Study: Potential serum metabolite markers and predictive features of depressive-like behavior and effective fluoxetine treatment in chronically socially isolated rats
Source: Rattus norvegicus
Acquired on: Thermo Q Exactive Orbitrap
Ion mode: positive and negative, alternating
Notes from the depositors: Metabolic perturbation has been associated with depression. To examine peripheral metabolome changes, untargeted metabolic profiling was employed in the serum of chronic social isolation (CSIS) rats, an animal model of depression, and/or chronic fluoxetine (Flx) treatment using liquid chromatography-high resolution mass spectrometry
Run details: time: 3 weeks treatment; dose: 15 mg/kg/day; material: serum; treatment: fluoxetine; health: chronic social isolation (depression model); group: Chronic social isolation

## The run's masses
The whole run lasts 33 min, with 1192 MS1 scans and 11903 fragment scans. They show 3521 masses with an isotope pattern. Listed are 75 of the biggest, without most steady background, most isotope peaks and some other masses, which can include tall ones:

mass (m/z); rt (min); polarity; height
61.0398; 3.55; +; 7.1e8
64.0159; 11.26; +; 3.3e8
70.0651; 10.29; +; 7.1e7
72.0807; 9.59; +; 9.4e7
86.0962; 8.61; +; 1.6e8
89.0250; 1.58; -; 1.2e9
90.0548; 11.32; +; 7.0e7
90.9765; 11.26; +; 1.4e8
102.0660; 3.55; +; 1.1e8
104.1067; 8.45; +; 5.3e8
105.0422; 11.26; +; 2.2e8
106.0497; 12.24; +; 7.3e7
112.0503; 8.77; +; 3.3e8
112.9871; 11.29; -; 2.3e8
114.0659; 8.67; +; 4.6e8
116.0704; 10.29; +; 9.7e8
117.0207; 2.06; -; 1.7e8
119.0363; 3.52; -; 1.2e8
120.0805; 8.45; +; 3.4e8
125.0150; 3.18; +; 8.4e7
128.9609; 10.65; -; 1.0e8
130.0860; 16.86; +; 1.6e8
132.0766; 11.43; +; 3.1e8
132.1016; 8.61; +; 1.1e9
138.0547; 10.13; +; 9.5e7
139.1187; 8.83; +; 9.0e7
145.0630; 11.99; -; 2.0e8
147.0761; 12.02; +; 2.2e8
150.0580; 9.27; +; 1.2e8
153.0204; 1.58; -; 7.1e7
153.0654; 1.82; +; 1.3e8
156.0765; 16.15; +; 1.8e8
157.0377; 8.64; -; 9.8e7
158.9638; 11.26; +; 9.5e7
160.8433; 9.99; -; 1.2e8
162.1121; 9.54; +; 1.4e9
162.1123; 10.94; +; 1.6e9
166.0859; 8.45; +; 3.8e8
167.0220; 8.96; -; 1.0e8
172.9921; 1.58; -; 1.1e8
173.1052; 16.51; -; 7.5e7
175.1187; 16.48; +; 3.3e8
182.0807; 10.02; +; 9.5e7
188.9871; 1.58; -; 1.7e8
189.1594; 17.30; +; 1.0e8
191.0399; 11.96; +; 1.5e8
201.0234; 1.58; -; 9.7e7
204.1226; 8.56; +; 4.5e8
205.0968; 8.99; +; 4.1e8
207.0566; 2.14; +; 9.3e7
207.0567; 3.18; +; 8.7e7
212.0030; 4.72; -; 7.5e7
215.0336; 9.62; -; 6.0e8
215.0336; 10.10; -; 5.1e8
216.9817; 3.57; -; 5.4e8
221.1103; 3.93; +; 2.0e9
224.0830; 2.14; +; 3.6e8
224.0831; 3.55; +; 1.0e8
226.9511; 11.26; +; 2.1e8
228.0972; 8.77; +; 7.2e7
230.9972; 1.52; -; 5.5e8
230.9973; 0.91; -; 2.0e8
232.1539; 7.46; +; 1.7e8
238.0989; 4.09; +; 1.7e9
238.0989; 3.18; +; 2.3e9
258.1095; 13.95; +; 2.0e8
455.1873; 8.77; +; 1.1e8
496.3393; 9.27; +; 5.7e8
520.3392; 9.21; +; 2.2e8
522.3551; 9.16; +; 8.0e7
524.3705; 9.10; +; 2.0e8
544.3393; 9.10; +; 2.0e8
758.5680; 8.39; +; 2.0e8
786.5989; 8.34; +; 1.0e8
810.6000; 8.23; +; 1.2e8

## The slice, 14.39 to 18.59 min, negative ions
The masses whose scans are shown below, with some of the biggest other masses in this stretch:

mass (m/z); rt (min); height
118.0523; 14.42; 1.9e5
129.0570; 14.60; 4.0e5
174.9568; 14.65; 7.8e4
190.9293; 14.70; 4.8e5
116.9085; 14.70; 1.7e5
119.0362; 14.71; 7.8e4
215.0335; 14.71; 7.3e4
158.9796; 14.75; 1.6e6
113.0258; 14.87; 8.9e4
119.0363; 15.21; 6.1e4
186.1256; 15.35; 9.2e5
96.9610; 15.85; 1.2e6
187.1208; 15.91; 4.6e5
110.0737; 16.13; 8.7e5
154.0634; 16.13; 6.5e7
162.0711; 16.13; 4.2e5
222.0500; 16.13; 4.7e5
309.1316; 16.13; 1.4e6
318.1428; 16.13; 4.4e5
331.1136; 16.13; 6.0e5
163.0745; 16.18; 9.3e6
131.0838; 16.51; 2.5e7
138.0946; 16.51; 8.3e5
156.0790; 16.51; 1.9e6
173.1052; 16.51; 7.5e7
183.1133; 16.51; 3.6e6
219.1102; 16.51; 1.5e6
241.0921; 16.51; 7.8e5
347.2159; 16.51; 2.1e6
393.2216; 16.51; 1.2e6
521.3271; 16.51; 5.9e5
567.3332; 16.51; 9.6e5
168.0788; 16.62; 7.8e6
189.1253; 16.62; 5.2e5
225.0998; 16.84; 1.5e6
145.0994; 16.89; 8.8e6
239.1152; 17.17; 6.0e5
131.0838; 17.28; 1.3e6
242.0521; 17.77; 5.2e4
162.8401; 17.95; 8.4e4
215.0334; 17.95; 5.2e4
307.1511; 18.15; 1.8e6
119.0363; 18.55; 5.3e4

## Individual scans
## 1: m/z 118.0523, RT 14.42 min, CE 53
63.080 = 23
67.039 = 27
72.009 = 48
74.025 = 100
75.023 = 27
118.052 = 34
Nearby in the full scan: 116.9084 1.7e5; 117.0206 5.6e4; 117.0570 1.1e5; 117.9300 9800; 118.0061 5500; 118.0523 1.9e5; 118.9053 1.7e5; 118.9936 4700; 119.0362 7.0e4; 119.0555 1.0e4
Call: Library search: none. No formula scored well.

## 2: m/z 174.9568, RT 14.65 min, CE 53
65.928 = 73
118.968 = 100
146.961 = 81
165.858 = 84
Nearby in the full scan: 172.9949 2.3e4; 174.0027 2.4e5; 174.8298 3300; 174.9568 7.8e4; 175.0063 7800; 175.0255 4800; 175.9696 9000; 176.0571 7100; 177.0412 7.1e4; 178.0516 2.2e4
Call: Likely inorganic or metal-containing ion.

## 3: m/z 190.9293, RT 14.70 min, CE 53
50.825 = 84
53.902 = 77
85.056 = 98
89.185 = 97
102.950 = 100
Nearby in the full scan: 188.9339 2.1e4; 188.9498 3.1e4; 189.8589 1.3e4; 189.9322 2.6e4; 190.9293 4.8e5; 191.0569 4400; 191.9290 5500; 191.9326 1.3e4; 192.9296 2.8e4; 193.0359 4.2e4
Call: Likely inorganic or metal-containing ion. A better scan would help confirm this.

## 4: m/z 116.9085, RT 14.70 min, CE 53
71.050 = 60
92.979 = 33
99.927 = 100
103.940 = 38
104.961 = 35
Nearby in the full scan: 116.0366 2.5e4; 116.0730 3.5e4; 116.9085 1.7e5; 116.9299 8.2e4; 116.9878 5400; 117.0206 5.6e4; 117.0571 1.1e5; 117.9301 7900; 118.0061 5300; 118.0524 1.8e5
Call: Likely inorganic or metal-containing ion. The spectrum may be mixed.

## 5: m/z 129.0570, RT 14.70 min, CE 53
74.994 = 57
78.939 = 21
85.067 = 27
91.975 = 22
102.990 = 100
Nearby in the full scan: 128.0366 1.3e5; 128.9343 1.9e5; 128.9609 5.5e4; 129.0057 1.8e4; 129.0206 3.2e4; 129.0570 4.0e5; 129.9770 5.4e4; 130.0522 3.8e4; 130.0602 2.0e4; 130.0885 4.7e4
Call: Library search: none. No formula scored well. Precursor loses CO2 to 85.067.

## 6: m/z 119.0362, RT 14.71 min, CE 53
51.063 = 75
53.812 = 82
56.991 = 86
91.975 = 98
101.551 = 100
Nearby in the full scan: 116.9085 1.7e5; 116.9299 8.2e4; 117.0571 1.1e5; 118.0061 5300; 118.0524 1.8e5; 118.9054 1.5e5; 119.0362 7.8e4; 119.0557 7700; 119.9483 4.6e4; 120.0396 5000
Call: Best ion formula, uncertain: C5H3N4-. Some main peaks are unassigned, so the spectrum may be mixed. The spectrum may be mixed.

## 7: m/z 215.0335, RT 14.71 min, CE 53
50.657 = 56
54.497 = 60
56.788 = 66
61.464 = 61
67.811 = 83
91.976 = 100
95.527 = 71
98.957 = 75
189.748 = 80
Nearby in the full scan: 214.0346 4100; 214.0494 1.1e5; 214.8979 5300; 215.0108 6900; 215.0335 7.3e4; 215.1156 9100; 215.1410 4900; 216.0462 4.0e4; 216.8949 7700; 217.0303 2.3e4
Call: Best ion formula, uncertain: C7H8ClN4O2-. Another ion of the same compound would help confirm this. Some main peaks are unassigned, so the spectrum may be mixed.

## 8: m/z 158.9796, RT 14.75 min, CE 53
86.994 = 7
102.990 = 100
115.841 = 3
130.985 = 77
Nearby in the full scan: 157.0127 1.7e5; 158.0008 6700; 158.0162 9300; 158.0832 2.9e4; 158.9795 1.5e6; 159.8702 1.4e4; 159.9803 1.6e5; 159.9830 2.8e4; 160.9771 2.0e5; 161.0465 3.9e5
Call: Likely inorganic or metal-containing ion. A better scan would help confirm this.

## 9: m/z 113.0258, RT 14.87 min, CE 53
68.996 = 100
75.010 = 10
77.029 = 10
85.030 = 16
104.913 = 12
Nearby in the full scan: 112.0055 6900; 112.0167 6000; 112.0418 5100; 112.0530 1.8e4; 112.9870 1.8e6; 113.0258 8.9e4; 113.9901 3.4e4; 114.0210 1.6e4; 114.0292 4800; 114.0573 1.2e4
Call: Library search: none. No formula scored well. The spectrum may be mixed.

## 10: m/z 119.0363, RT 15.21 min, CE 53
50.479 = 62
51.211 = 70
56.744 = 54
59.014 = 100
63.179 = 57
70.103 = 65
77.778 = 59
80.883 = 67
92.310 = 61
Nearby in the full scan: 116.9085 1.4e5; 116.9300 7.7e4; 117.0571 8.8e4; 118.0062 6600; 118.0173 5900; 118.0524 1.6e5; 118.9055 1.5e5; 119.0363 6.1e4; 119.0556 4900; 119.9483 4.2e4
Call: Best ion formula, uncertain: C5H3N4-. Some main peaks are unassigned, so the spectrum may be mixed. The spectrum may be mixed.

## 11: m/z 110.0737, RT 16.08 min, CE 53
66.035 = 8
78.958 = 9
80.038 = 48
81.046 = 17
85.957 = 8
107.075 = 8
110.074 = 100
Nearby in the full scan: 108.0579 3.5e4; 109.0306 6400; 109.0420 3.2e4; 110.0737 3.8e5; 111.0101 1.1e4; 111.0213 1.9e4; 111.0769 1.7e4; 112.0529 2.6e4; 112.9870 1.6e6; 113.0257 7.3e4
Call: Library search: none. No formula scored well.

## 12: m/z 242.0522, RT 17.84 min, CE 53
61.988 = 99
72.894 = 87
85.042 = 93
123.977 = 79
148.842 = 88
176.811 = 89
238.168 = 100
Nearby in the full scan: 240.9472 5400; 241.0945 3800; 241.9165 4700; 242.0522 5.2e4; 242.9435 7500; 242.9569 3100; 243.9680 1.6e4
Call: Likely inorganic or metal-containing ion.

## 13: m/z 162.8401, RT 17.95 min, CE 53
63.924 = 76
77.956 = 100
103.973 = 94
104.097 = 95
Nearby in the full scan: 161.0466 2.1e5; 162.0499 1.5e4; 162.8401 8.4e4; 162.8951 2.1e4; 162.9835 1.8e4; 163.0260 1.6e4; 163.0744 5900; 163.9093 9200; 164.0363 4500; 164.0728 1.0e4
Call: Likely inorganic or metal-containing ion.

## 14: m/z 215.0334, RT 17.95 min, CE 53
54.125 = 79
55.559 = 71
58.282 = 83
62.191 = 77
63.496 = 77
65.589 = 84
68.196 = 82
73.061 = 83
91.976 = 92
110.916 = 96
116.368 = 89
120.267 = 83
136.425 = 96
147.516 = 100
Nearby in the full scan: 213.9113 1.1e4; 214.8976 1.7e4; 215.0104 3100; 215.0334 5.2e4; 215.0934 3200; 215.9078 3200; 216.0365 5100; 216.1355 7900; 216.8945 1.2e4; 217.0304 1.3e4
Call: Best ion formula, uncertain: C7H8ClN4O2-. Another ion of the same compound would help confirm this. Some main peaks are unassigned, so the spectrum may be mixed.

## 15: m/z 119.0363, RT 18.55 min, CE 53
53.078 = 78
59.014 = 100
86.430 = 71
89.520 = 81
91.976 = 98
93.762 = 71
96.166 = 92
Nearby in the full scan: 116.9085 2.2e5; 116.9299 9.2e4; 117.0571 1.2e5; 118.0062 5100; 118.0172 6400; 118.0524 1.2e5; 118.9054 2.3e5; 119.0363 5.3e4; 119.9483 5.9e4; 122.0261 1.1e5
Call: Best ion formula, uncertain: C5H3N4-. Some main peaks are unassigned, so the spectrum may be mixed. The spectrum may be mixed.

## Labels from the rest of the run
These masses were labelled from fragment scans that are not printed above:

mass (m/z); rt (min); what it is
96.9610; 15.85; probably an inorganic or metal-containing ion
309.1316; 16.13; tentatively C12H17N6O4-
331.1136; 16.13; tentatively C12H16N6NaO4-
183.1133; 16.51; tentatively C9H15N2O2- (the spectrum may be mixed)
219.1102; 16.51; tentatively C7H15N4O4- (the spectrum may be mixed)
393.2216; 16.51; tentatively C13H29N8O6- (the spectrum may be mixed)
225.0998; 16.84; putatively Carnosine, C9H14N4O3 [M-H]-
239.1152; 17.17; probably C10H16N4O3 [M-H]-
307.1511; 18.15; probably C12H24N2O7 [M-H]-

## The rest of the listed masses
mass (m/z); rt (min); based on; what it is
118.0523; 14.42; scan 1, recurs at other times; unknown (perhaps background, or a peak's tail)
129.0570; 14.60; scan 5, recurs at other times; unknown (perhaps background, or a peak's tail)
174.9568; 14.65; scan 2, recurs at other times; probably an inorganic or metal-containing ion (perhaps background, or a peak's tail)
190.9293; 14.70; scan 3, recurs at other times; probably an inorganic or metal-containing ion (perhaps background, or a peak's tail)
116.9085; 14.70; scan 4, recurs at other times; probably an inorganic or metal-containing ion (perhaps background, or a peak's tail)
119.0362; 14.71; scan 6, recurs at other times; tentatively C5H3N4- (the spectrum may be mixed) (perhaps background, or a peak's tail)
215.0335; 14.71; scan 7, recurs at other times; tentatively C7H8ClN4O2- (the spectrum may be mixed) (perhaps background, or a peak's tail)
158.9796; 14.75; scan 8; probably an inorganic or metal-containing ion
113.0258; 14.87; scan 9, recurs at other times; unknown (perhaps background, or a peak's tail)
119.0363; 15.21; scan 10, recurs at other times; tentatively C5H3N4- (the spectrum may be mixed) (perhaps background, or a peak's tail)
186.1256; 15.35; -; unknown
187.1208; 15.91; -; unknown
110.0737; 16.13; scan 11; unknown
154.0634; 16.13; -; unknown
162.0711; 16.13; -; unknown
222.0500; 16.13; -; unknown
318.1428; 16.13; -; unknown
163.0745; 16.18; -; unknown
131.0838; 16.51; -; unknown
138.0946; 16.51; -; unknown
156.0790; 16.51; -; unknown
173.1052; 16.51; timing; probably [M-H]- of the molecule that gives 219.1102 (tentatively C6H14N4O2)
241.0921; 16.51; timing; probably [M-H+HCOONa]- of the molecule that gives 219.1102 (tentatively C6H14N4O2)
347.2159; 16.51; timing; probably [2M-H]- of the molecule that gives 219.1102 (tentatively C6H14N4O2)
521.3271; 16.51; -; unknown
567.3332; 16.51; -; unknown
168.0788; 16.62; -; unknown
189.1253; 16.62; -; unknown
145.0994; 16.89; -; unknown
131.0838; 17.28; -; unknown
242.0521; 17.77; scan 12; probably an inorganic or metal-containing ion
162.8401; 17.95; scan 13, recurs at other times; probably an inorganic or metal-containing ion (perhaps background, or a peak's tail)
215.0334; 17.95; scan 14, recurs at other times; tentatively C7H8ClN4O2- (the spectrum may be mixed) (perhaps background, or a peak's tail)
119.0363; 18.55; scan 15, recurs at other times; tentatively C5H3N4- (the spectrum may be mixed) (perhaps background, or a peak's tail)

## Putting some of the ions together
- At 16.51 min, 4 masses probably come from one molecule, C6H14N4O2: 219.1102 [M+HCOO]-, 173.1052 [M-H]-, 241.0921 [M-H+HCOONa]- and 347.2159 [2M-H]-.